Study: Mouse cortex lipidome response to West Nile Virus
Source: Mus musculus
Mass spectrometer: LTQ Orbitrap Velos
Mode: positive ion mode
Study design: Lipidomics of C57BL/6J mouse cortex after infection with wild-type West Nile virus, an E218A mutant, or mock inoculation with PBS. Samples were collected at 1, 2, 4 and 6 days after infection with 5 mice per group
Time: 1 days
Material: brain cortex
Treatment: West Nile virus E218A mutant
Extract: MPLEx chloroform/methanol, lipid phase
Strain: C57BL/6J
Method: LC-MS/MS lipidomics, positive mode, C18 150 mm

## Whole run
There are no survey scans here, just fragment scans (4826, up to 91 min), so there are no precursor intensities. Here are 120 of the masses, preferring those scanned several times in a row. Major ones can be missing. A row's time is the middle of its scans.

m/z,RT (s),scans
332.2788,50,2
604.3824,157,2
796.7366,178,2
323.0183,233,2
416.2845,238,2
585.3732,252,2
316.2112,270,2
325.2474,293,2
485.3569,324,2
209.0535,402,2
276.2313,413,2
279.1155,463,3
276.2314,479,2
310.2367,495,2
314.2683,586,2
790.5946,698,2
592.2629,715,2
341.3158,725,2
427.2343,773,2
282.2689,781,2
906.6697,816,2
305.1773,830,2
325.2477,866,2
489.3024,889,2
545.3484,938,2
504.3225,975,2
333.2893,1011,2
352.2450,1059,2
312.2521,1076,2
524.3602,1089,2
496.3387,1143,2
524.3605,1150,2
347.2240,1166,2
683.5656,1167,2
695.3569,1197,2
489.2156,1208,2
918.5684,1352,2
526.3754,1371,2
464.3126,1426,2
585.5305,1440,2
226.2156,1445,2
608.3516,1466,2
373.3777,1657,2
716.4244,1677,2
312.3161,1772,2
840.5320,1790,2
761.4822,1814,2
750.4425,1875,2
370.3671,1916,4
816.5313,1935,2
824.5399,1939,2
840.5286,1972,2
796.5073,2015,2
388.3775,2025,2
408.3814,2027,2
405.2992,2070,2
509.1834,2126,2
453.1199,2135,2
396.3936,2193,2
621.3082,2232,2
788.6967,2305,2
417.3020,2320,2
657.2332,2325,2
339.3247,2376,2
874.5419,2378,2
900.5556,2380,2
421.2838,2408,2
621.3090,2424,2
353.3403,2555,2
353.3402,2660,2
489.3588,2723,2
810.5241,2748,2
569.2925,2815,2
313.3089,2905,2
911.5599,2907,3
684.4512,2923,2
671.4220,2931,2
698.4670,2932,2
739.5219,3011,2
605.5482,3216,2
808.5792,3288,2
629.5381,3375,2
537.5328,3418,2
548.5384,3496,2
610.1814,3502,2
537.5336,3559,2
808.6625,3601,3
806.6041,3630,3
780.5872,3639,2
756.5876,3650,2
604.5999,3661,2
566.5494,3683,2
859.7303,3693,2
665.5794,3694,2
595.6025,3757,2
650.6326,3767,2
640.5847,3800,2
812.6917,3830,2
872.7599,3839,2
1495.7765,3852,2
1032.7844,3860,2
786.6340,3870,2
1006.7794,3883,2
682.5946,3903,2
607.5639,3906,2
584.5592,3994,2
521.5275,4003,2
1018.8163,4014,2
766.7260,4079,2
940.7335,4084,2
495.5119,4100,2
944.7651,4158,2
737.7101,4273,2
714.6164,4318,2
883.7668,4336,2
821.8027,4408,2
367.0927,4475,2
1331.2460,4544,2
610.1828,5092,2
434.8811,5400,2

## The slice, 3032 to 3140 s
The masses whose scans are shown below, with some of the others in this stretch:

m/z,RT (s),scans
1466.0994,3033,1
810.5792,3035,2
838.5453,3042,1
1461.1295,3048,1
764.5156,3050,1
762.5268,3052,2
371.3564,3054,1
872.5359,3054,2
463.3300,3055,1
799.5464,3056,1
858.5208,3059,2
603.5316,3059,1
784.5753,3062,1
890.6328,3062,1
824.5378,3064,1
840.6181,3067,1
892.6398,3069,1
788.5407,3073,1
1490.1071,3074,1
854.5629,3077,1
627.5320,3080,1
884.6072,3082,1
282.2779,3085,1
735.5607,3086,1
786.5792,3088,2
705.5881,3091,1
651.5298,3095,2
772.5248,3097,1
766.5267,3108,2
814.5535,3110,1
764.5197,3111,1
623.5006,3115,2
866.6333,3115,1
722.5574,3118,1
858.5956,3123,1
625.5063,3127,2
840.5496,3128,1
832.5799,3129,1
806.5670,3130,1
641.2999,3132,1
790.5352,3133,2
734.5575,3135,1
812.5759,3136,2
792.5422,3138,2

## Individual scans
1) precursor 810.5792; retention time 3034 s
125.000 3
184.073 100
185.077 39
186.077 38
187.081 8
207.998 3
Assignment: A weak lead: PE 40:6, C45H78NO8P, [M+NH4]+. The selected precursor is its M+1 isotope peak.

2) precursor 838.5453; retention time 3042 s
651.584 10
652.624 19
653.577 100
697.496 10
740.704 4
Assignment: A weak lead: PS 40:6, C46H78NO10P, [M+H]+. The selected precursor is its M+2 isotope peak.

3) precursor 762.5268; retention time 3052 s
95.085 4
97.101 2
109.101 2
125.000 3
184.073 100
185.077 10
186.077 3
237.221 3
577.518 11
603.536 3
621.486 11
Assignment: Ion C40H77NO10P+, likely [M+H]+ of C40H76NO10P; structure open. Class: Glycerophospholipids.
Annotated peaks: m/z 184.073 C5H15NO4P+; m/z 577.518 C37H69O4+; m/z 621.486 C34H70O7P+

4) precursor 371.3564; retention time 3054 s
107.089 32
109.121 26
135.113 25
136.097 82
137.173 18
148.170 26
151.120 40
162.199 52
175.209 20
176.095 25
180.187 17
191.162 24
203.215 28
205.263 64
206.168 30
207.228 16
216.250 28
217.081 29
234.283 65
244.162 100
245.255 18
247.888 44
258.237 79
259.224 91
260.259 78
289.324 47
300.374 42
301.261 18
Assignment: By mass alone: 136.097 C5H14NO3+.

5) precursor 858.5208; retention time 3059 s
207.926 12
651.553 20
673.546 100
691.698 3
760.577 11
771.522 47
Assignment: Ion C46H78NNaO10P+, likely [M+Na]+ of C46H78NO10P; structure open. Class: Glycerophospholipids. This scan alone may not settle the call.
Annotated peaks: m/z 207.926 CNNaO8P+

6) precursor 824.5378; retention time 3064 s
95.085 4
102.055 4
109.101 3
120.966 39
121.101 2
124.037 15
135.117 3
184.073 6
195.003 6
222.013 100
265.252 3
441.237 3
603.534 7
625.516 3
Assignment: Ion C43H80NNaO10P+, likely [M+Na]+ of C43H80NO10P; structure open.
Annotated peaks: m/z 102.055 C4H8NO2+; m/z 124.037 C4H7NNaO2+; m/z 195.003 C3H9NaO6P+; m/z 222.013 C4H10NNaO6P+
Candidates for C43H80NO10P [M+Na]+, with the chance of each: 0.25 CCCCCCCCC=CCCCCCCCC(=O)OCC(COP(=O)(O)OCC(N)C(=O)OC)OC(=O)CCCCCCCC=CCCCCCCCC; 0.05 CCCCCCCCC=CCCCCCCCC(=O)OCC(COP(=O)(O)OCCNCC(=O)O)OC(=O)CCCCCCCC=CCCCCCCCC (in silico); 0.70 not listed

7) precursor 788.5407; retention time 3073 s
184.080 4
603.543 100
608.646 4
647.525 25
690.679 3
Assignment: Ion C42H79NO10P+, likely [M+H]+ of C42H78NO10P; structure open. Class: Glycerophospholipids.
Annotated peaks: m/z 647.525 C40H71O6+

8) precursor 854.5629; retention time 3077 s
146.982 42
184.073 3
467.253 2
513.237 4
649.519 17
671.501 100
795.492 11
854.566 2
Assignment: Ion C48H82NNaO8P+, likely [M+Na]+ of C48H82NO8P; structure open. Class: Glycerophospholipids.
Annotated peaks: m/z 146.982 C2H5NaO4P+; m/z 795.492 C45H73NaO8P+ loss of C3H9N; m/z 854.566 C48H82NNaO8P+ (precursor)

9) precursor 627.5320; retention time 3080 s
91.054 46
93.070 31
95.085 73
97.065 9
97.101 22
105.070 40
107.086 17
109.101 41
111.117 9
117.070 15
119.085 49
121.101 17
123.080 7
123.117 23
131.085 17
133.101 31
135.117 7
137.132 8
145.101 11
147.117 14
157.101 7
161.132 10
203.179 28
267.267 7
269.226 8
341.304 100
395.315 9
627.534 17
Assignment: Best ion formula, uncertain: C41H71O4+.
Annotated peaks: m/z 91.054 C7H7+; m/z 93.070 C7H9+; m/z 95.085 C7H11+; m/z 97.065 C6H9O+; m/z 97.101 C7H13+; m/z 105.070 C8H9+; m/z 107.086 C8H11+; m/z 109.101 C8H13+; m/z 111.117 C8H15+; m/z 117.070 C9H9+; m/z 119.085 C9H11+; m/z 121.101 C9H13+; m/z 123.080 C8H11O+; m/z 123.117 C9H15+; m/z 131.085 C10H11+; m/z 133.101 C10H13+; m/z 135.117 C10H15+; m/z 137.132 C10H17+; m/z 145.101 C11H13+; m/z 147.117 C11H15+; m/z 157.101 C12H13+; m/z 161.132 C12H17+; m/z 203.179 C15H23+; m/z 269.226 C20H29+; m/z 341.304 C21H41O3+; m/z 395.315 C24H43O4+; m/z 627.534 C41H71O4+ (precursor)

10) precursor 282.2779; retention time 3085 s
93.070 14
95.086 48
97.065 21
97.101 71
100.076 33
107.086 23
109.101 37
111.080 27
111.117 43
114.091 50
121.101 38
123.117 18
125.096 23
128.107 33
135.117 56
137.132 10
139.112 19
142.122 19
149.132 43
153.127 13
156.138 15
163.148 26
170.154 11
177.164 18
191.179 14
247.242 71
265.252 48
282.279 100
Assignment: A weak lead: FA 18:1 amide, C18H35NO, [M+H]+.
Annotated peaks: m/z 93.070 C7H9+; m/z 95.086 C7H11+; m/z 97.065 C6H9O+; m/z 97.101 C7H13+; m/z 100.076 C5H10NO+; m/z 107.086 C8H11+; m/z 109.101 C8H13+; m/z 111.080 C7H11O+; m/z 111.117 C8H15+; m/z 114.091 C6H12NO+; m/z 121.101 C9H13+; m/z 123.117 C9H15+; m/z 125.096 C8H13O+; m/z 128.107 C7H14NO+; m/z 135.117 C10H15+; m/z 137.132 C10H17+; m/z 139.112 C9H15O+; m/z 142.122 C8H16NO+; m/z 149.132 C11H17+; m/z 153.127 C10H17O+; m/z 156.138 C9H18NO+; m/z 170.154 C10H20NO+; m/z 247.242 C18H31+ loss of H2O + NH3; m/z 265.252 C18H33O+ loss of NH3; m/z 282.279 C18H36NO+ (precursor)

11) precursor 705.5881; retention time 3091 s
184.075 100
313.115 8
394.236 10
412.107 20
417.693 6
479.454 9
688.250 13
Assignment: Probably SM 34:0;O2, C39H81N2O6P, as [M+H]+.
Annotated peaks: m/z 184.075 C12H10NO+; m/z 394.236 C18H37NO6P+

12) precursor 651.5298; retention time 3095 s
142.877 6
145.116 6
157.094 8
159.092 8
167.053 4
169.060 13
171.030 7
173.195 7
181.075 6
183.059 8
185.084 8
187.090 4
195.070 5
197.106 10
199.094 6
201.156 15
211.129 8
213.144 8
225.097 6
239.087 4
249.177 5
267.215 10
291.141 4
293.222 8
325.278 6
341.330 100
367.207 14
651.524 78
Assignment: By mass alone: 169.060 C7H9N2O3+, 159.092 C10H11N2+.

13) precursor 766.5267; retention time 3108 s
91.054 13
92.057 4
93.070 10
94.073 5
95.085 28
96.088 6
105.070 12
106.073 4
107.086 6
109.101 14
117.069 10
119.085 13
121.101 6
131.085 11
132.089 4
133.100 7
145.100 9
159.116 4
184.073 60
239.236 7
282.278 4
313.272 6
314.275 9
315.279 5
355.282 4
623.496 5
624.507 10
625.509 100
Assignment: Best ion formula, uncertain: C43H75NO8P+. The selected precursor is its M+2 isotope peak.

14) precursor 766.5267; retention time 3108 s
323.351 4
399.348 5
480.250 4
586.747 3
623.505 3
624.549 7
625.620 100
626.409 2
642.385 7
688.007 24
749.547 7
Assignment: The ion is C43H75NO8P+. The selected precursor is its M+2 isotope peak.

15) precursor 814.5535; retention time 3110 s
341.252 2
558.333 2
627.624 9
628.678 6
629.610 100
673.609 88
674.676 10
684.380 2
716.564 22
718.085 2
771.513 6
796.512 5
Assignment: A weak lead: PS 36:0, C42H82NO10P, [M+Na]+.

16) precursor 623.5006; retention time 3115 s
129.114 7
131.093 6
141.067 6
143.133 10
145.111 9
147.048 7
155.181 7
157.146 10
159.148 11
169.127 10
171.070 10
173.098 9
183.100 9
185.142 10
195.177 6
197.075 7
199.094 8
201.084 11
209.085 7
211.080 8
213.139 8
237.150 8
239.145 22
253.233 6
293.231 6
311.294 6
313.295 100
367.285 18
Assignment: The ion is C41H67O4+. This scan alone may not settle the call. Some main peaks are unassigned, so the spectrum may be mixed.

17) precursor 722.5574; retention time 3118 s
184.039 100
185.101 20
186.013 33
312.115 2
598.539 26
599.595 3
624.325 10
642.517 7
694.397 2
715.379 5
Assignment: Best ion formula, uncertain: C39H79NO8P+. The selected precursor is its M+2 isotope peak.

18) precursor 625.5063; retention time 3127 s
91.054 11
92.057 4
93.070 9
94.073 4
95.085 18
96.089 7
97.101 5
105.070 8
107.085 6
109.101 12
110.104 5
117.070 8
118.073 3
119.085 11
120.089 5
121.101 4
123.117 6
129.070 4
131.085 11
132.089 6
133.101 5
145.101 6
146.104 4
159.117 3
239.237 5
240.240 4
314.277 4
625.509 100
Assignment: By mass alone: 159.117 C12H15+, 145.101 C11H13+, 133.101 C10H13+, 131.085 C10H11+, 129.070 C10H9+, 123.117 C9H15+, 121.101 C9H13+, 119.085 C9H11+, 117.070 C9H9+, 109.101 C8H13+, 107.085 C8H11+, 105.070 C8H9+, 97.101 C7H13+, 95.085 C7H11+, 93.070 C7H9+, 91.054 C7H7+.

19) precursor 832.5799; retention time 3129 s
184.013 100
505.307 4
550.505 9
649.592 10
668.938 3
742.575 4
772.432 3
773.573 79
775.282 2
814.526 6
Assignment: Best ion formula, uncertain: C46H84NNaO8P+. This scan alone may not settle the call.
Annotated peaks: m/z 184.013 C5H8NNaO3P+; m/z 649.592 C45H77O2+

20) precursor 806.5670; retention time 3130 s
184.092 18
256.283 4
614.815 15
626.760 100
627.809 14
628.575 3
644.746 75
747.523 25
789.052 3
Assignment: Best ion formula, uncertain: C46H81NO8P+. This scan alone may not settle the call. Some main peaks are unassigned, so the spectrum may be mixed.

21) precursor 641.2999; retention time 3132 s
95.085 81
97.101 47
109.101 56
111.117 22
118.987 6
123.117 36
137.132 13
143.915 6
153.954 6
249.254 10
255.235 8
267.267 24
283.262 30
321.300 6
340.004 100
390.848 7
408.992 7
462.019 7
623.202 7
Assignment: By mass alone: 137.132 C10H17+, 123.117 C9H15+, 111.117 C8H15+, 109.101 C8H13+, 97.101 C7H13+, 95.085 C7H11+.

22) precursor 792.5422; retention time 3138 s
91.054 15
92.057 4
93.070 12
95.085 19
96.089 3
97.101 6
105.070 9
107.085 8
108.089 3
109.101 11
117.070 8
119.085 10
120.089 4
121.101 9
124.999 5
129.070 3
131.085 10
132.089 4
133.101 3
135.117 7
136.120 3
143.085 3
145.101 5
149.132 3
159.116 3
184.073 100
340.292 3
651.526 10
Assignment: Best ion formula, uncertain: C45H77NO8P+. The selected precursor is its M+2 isotope peak.

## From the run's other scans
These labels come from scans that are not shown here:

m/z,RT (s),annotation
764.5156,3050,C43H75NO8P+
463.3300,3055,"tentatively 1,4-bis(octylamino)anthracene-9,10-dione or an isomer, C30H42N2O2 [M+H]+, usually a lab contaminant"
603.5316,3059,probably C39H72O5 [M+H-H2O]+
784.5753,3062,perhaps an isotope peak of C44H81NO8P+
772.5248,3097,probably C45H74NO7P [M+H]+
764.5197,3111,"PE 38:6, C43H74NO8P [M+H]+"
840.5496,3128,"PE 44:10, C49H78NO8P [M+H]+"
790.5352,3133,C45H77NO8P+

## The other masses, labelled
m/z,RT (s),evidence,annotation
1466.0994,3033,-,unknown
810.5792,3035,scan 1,perhaps an isotope peak of C45H82N2O8P+
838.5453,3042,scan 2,perhaps an isotope peak of C46H79NO10P+
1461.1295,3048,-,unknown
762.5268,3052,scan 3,probably C40H76NO10P [M+H]+
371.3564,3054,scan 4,unknown
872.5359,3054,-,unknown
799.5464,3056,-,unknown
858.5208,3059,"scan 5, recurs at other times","probably C46H78NO10P [M+Na]+ (perhaps background, or a peak's tail)"
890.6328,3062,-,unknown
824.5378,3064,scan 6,probably C43H80NO10P [M+Na]+
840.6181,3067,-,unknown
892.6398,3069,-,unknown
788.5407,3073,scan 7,probably C42H78NO10P [M+H]+
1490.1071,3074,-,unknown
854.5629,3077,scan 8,probably C48H82NO8P [M+Na]+
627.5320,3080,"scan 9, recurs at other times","tentatively C41H71O4+ (perhaps background, or a peak's tail)"
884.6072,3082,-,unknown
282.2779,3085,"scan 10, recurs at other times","tentatively FA 18:1 amide, C18H35NO [M+H]+, usually a lab contaminant (perhaps background, or a peak's tail)"
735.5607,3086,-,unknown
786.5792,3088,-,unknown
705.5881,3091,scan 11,"likely SM 34:0;O2, C39H81N2O6P [M+H]+"
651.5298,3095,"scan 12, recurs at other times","unknown (perhaps background, or a peak's tail)"
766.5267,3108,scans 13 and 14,perhaps an isotope peak of C43H75NO8P+
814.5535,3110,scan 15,"tentatively PS 36:0, C42H82NO10P [M+Na]+"
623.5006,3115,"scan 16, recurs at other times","probably C41H67O4+ (the spectrum may be mixed) (perhaps background, or a peak's tail)"
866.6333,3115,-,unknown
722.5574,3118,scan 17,perhaps an isotope peak of C39H79NO8P+
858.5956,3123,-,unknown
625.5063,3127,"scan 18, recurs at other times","unknown (perhaps background, or a peak's tail)"
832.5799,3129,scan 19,tentatively C46H84NNaO8P+
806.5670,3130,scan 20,tentatively C46H81NO8P+ (the spectrum may be mixed)
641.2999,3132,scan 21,unknown
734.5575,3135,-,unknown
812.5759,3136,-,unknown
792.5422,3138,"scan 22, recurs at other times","perhaps an isotope peak of C45H77NO8P+ (perhaps background, or a peak's tail)"